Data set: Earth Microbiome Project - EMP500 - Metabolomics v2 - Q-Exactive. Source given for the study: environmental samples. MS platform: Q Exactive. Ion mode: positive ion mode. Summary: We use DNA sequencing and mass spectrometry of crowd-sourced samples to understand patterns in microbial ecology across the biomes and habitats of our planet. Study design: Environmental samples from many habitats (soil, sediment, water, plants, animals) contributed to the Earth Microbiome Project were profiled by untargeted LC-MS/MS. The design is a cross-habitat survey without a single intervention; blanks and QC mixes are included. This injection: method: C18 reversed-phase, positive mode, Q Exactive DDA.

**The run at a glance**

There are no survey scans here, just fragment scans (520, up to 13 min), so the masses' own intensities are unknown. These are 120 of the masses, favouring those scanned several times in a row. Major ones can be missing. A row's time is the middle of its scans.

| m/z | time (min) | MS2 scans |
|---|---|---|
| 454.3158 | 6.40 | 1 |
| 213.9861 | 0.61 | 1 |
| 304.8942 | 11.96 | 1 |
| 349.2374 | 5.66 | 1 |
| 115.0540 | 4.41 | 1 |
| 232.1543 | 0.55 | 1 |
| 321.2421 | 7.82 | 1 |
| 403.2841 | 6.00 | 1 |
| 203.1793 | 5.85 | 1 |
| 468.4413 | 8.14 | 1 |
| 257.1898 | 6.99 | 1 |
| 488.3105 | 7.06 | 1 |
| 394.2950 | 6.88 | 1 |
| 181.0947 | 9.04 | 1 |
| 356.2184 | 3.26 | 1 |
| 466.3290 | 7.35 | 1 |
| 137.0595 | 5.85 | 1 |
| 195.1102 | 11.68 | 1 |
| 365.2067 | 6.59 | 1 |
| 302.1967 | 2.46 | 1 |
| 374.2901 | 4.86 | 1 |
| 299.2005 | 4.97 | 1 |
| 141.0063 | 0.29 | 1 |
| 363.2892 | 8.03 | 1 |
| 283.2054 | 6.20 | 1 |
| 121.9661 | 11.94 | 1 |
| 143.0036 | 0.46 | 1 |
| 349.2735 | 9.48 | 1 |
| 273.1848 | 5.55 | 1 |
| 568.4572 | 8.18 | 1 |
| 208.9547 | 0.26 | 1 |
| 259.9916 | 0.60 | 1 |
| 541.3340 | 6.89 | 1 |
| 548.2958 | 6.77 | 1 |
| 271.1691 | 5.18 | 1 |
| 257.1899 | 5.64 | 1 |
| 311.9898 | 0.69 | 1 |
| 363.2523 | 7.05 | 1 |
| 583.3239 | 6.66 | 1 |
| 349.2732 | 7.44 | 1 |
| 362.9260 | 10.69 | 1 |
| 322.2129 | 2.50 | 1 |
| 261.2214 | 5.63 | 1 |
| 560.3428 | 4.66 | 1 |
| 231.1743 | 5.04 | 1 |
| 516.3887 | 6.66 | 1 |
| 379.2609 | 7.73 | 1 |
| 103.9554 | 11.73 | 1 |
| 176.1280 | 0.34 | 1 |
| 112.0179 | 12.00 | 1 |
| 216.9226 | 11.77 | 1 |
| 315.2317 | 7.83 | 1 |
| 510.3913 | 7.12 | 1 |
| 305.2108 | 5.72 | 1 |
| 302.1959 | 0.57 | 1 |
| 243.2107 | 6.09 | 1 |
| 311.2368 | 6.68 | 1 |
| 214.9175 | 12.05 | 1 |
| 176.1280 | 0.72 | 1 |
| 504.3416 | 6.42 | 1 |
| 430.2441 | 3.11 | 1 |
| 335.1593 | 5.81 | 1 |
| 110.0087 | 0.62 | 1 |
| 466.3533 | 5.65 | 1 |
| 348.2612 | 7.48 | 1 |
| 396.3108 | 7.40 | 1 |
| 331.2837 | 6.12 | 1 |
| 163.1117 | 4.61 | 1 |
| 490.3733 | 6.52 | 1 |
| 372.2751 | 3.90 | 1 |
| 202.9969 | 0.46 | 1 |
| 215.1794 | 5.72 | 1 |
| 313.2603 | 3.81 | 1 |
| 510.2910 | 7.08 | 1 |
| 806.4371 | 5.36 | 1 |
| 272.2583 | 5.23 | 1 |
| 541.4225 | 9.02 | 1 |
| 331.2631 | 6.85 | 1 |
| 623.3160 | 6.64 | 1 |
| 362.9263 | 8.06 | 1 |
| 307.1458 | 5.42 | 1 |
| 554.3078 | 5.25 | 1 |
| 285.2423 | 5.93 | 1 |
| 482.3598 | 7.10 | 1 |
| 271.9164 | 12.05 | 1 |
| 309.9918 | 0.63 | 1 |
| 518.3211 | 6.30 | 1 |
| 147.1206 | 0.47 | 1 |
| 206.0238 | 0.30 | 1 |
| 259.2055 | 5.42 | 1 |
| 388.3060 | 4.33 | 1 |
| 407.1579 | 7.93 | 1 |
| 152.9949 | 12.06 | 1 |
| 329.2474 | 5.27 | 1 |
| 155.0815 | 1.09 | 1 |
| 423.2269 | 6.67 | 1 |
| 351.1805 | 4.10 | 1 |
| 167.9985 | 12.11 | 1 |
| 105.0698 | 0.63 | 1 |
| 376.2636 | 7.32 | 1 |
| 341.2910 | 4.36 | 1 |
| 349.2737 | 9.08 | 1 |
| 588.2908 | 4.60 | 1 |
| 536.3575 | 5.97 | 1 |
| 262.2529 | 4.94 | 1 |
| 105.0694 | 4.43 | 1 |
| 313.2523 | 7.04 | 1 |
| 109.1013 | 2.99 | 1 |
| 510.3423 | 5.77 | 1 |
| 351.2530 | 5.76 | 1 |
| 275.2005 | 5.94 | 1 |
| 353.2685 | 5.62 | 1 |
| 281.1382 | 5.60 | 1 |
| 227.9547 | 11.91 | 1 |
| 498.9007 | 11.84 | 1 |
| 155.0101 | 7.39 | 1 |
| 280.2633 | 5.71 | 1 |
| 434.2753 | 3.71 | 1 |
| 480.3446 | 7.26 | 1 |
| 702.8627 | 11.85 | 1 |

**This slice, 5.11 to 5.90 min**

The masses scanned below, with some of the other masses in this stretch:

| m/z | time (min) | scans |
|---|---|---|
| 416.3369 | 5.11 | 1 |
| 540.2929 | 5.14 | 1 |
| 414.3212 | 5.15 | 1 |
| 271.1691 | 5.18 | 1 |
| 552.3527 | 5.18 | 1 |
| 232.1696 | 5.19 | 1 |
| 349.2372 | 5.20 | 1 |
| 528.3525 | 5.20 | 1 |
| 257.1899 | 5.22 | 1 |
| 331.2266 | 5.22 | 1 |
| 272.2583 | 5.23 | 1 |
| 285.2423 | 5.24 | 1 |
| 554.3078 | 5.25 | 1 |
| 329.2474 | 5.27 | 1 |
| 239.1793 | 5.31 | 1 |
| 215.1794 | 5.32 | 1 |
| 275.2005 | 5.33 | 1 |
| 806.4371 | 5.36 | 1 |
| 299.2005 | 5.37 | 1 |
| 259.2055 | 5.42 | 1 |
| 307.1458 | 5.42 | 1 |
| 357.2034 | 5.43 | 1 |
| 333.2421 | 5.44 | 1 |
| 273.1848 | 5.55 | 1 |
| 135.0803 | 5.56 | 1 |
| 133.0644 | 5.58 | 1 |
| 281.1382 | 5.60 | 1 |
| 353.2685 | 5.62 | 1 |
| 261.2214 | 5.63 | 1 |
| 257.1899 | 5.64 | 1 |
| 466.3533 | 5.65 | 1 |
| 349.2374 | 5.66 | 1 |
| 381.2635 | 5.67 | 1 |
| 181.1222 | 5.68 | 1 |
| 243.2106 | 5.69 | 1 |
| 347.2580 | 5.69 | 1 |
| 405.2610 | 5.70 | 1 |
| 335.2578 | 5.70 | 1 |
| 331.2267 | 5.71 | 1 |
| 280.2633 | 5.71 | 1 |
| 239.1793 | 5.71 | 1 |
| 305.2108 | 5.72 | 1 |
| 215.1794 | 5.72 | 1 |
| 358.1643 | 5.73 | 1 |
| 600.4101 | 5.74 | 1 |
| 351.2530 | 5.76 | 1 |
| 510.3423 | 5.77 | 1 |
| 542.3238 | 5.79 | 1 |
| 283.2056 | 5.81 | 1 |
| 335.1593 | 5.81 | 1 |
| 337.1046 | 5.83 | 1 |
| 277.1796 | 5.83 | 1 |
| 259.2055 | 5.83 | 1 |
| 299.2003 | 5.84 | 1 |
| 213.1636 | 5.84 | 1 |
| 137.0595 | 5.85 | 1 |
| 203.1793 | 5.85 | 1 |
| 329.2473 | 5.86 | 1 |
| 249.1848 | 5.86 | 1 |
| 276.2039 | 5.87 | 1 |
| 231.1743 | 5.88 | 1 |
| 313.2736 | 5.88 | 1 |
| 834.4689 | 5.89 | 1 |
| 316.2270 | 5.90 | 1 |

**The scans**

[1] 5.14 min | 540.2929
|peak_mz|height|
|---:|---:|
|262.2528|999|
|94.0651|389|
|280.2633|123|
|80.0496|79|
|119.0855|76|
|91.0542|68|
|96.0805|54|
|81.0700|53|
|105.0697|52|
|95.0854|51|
Fragment formulas: 280.2633 C18H34NO+, 262.2528 C18H32N+, 94.0651 C6H8N+, 80.0496 C5H6N+. Best ion formula, uncertain: C24H47NO10P+.

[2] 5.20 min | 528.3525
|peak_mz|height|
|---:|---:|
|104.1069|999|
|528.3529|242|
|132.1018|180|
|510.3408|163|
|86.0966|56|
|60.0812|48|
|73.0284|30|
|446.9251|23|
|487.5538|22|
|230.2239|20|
Neutral losses: H2O to 510.3408. Tentatively the lipid LDGTS 18:3;O2 (C28H49NO8, [M+H]+). This scan alone may not settle the call.

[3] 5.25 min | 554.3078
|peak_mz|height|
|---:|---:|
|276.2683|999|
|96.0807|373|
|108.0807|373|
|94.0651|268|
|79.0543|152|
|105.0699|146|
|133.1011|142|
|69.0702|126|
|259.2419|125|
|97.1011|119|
Low-mass fragments fit 108.0807 C7H10N+, 105.0699 C8H9+, 96.0807 C6H10N+, 94.0651 C6H8N+, 79.0543 C6H7+. Ranked ion formulas (unconfirmed): C25H49NO10P+ 0.24. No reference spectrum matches.

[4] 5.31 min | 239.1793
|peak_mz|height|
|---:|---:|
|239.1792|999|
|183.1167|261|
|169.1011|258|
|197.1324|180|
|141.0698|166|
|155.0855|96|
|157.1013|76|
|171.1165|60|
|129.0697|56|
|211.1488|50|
The ion is C18H23+.

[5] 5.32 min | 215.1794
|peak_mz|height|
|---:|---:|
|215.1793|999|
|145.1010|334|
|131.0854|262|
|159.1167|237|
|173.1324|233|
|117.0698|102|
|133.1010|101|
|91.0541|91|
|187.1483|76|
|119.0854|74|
The ion is C16H23+.

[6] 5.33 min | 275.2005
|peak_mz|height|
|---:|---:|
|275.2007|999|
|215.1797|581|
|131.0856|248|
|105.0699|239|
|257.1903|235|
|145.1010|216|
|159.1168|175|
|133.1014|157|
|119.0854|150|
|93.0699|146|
The ion is C18H27O2+.

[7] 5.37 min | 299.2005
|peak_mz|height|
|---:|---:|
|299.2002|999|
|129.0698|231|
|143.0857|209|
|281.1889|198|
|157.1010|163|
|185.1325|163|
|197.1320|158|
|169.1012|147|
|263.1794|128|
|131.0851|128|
Fragment formulas: 281.1889 C20H25O+, 157.1010 C12H13+, 143.0857 C11H11+, 129.0698 C10H9+. The ion is C20H27O2+.

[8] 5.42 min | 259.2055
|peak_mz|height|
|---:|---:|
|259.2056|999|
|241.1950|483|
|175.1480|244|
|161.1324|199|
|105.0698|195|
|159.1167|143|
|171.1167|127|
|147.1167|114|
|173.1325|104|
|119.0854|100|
Peaks explained: 241.1950 C18H25+, 175.1480 C13H19+, 161.1324 C12H17+. The ion is C18H27O+. Likely class: Fatty Acyls.

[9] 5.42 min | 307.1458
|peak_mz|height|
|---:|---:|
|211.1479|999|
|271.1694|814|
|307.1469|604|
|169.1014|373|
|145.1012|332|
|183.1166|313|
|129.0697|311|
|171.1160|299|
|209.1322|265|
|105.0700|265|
Neutral losses: HCl to 271.1694. Assigned ions: 271.1694 C18H23O2+, 211.1479 C16H19+, 169.1014 C13H13+, 145.1012 C11H13+. Best ion formula, uncertain: C18H24ClO2+.

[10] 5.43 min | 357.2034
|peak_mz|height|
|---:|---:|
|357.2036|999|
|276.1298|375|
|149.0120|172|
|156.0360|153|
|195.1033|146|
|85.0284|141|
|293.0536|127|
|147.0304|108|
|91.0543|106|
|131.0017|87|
Best ion formula, uncertain: C17H29N2O6+. This scan alone may not settle the call.

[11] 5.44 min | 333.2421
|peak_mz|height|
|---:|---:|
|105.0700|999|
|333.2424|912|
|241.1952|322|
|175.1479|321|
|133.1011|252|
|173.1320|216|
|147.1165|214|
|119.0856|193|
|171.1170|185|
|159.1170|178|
The ion is C21H33O3+.

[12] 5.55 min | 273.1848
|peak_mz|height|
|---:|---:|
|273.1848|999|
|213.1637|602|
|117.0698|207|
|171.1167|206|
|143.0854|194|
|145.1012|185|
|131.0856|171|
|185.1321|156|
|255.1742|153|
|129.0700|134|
Neutral losses: H2O to 255.1742, C2H4O2 to 213.1637. Tentatively the lipid FA 18:5;O (C18H26O3, [M+H-H2O]+).

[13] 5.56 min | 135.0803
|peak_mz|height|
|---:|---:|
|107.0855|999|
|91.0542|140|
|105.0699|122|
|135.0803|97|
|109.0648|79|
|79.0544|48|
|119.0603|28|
The ion is C9H11O+. Likely class: Benzene and substituted derivatives.

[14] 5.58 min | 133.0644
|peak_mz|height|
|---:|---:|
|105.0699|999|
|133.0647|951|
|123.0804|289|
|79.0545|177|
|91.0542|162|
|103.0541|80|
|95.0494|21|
Peaks explained: 105.0699 C8H9+, 103.0541 C8H7+, 91.0542 C7H7+, 79.0545 C6H7+. The ion is C9H9O+. Likely class: Benzene and substituted derivatives.

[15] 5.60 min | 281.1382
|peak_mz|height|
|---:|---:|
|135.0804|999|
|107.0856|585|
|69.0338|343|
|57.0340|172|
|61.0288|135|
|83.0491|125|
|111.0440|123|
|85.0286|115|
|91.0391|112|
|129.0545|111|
Peaks explained: 135.0804 C9H11O+, 107.0856 C8H11+, 69.0338 C4H5O+. The ion is C15H21O5+.
Structure candidates for C15H22O6 [M+H-H2O]+, most likely first:
  Cc1ccc(C2OC(CO)C(O)C(C(O)CO)O2)cc1C: 0.27
  Cc1ccc(C2OCC(O)C(C(O)C(O)CO)O2)cc1C: 0.09
  Cc1ccc(C2OCC(O)C(C(O)C(O)CO)O2)c(C)c1: 0.07
  none of these: 0.57

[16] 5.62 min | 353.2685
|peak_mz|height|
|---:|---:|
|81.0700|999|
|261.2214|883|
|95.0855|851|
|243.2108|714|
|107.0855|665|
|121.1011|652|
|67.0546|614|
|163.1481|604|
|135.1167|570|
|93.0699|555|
Tentatively the lipid MG 18:3 (C21H36O4, [M+H]+).

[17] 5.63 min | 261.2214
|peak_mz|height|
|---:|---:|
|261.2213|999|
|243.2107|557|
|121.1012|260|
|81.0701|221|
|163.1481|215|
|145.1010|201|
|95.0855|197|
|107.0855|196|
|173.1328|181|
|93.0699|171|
Fragment formulas: 243.2107 C18H27+, 121.1012 C9H13+, 81.0701 C6H9+. The ion is C18H29O+.

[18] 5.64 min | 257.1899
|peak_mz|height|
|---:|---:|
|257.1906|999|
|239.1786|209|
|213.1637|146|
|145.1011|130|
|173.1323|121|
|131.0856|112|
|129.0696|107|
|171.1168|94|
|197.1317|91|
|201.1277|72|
The ion is C18H25O+.

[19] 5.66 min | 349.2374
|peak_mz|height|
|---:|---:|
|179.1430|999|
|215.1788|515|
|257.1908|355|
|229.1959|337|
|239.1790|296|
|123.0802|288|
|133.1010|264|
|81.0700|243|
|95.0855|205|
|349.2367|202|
The ion is C21H33O4+.

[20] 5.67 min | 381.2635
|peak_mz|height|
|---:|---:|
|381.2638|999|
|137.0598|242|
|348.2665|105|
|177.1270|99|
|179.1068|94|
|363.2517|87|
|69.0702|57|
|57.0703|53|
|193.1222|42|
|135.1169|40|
Best ion formula, uncertain: C22H37O5+. This ion alone may not settle the call.

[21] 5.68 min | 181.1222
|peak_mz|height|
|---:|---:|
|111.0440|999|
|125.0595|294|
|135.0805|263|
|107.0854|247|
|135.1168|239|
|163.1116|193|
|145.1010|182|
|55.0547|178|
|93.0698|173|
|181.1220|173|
Likely formula C11H16O2 ([M+H]+, ion C11H17O2+).

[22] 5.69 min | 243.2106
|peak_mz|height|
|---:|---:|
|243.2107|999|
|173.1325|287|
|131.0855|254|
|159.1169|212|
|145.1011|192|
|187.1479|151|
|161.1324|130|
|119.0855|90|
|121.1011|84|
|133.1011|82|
The ion is C18H27+.

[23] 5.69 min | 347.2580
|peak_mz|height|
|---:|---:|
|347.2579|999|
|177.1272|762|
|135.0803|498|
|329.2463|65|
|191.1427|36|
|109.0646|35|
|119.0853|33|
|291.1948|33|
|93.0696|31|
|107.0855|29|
Likely formula C22H34O3 ([M+H]+, ion C22H35O3+).
Structure candidates for C22H34O3 [M+H]+, most likely first:
  CCCC=Cc1oc(C=CCCCCCCCCC(=O)O)c(C)c1C (in silico): 0.17
  none of these: 0.83

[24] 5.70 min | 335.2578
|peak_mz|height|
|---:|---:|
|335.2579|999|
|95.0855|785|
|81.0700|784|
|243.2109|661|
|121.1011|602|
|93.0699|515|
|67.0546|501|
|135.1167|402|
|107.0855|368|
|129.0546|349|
The ion is C21H35O3+.

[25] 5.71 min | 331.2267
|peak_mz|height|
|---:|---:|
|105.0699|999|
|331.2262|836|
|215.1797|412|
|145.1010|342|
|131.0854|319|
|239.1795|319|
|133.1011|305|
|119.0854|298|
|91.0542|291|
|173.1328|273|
The ion is C21H31O3+.

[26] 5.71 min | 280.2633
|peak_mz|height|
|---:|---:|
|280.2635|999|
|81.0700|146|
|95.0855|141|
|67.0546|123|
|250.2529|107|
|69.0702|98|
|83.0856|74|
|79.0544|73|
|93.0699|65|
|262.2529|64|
Assigned ions: 95.0855 C7H11+, 81.0700 C6H9+, 67.0546 C5H7+. The ion is C18H34NO+.

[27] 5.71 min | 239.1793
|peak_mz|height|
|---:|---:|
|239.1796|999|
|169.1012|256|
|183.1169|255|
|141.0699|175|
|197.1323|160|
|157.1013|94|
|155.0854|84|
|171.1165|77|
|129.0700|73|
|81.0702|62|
Peaks explained: 183.1169 C14H15+, 169.1012 C13H13+. The ion is C18H23+.

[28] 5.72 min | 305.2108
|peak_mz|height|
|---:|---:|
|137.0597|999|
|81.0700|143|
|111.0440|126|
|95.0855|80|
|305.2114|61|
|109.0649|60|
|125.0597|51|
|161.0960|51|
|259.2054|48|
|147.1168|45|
Peaks explained: 137.0597 C8H9O2+, 111.0440 C6H7O2+, 81.0700 C6H9+. The ion is C19H29O3+.

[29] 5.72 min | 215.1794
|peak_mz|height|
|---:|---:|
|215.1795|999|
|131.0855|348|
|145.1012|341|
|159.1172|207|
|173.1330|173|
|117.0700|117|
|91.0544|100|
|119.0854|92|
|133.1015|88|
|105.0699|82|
The ion is C16H23+.

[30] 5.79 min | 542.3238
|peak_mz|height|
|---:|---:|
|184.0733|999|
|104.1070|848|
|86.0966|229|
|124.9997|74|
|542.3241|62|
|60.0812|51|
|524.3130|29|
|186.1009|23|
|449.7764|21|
[M+H]+ of LPC 20:5, C28H48NO7P (rule-based lipid annotation). Double-bond position and branching are not determined.

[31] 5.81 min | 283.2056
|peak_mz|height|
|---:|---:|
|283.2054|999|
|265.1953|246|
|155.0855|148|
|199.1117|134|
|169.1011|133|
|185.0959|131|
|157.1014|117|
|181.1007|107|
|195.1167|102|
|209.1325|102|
The ion is C20H27O+.

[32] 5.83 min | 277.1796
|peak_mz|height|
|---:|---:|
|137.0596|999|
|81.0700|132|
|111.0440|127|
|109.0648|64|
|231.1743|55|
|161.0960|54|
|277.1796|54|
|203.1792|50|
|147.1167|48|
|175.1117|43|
The ion is C17H25O3+.

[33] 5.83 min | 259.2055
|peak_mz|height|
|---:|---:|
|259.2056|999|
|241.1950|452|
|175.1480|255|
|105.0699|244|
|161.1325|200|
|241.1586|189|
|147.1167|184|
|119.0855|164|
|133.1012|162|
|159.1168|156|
Peaks explained: 241.1950 C18H25+, 175.1480 C13H19+. The ion is C18H27O+. Likely class: Fatty Acyls.

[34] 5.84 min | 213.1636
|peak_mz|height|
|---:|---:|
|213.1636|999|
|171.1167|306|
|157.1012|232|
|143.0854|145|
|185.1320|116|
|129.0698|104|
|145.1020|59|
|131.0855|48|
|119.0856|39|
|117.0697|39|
The ion is C16H21+.

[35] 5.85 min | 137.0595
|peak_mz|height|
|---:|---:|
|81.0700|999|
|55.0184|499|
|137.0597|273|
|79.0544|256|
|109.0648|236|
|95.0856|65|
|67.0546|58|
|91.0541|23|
Peaks explained: 81.0700 C6H9+, 55.0184 C3H3O+. The ion is C8H9O2+.

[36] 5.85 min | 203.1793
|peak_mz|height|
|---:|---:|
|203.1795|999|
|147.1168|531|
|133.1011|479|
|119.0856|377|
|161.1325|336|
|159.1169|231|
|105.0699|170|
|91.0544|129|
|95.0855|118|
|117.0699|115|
The ion is C15H23+.

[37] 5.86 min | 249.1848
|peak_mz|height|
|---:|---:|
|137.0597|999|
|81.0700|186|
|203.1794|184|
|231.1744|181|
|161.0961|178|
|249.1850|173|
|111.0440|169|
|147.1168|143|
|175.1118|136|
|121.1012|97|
The ion is C16H25O2+.

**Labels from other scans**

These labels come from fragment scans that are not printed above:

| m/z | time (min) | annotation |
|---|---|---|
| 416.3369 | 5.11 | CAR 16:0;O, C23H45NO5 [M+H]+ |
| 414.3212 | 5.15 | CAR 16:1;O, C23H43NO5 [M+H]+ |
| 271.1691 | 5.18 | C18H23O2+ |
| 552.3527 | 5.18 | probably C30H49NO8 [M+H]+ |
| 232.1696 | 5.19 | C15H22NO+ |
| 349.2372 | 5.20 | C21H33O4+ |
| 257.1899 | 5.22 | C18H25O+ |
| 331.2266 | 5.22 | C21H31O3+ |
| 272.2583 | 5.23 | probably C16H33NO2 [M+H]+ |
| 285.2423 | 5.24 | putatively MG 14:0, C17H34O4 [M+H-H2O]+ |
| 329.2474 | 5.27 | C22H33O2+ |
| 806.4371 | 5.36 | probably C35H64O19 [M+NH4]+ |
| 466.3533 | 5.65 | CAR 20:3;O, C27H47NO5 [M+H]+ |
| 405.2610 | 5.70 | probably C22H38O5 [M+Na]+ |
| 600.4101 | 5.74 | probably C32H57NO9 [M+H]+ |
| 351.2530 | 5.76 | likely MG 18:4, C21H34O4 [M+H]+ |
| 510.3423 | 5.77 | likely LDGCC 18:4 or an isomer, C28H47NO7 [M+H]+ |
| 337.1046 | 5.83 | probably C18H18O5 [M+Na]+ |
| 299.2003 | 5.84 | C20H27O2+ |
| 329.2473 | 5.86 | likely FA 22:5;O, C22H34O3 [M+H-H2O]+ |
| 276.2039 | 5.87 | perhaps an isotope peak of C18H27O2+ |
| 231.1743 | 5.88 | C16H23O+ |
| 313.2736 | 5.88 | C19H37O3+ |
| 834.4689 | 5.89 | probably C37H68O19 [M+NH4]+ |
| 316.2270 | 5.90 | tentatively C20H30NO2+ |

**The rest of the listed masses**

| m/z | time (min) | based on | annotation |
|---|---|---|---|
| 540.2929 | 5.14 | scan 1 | tentatively C24H47NO10P+ |
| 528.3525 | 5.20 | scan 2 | tentatively LDGTS 18:3;O2, C28H49NO8 [M+H]+ |
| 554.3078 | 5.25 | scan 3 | unlabelled |
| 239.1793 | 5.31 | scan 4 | C18H23+ |
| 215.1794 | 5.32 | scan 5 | C16H23+ |
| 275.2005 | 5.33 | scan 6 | C18H27O2+ |
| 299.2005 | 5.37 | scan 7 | C20H27O2+ |
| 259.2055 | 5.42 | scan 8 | C18H27O+ |
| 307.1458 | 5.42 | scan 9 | tentatively C18H24ClO2+ |
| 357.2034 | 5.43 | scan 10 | tentatively C17H29N2O6+ |
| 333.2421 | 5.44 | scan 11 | C21H33O3+ |
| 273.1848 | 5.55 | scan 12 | tentatively FA 18:5;O, C18H26O3 [M+H-H2O]+ |
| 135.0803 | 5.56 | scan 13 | C9H11O+ |
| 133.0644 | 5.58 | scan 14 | C9H9O+ |
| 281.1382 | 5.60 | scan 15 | C15H21O5+ |
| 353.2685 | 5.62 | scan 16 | tentatively MG 18:3, C21H36O4 [M+H]+ |
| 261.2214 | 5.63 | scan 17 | C18H29O+ |
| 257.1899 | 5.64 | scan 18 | C18H25O+ |
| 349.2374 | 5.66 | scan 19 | C21H33O4+ |
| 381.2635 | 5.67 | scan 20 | tentatively C22H37O5+ |
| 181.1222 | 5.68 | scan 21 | probably C11H16O2 [M+H]+ |
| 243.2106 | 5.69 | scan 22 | C18H27+ |
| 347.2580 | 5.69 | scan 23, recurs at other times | probably C22H34O3 [M+H]+ (perhaps background, or a peak's tail) |
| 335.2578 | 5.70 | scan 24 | C21H35O3+ |
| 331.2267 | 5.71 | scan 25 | C21H31O3+ |
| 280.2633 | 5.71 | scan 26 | C18H34NO+ |
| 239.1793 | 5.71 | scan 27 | C18H23+ |
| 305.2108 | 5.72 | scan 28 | C19H29O3+ |
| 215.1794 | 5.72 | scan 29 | C16H23+ |
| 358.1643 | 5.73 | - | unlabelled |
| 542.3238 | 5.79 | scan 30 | LPC 20:5, C28H48NO7P [M+H]+ |
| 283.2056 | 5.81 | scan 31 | C20H27O+ |
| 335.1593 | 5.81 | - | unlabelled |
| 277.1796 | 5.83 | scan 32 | C17H25O3+ |
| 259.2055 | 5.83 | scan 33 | C18H27O+ |
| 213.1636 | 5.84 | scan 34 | C16H21+ |
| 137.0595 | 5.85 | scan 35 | C8H9O2+ |
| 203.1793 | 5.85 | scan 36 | C15H23+ |
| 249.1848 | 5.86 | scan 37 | C16H25O2+ |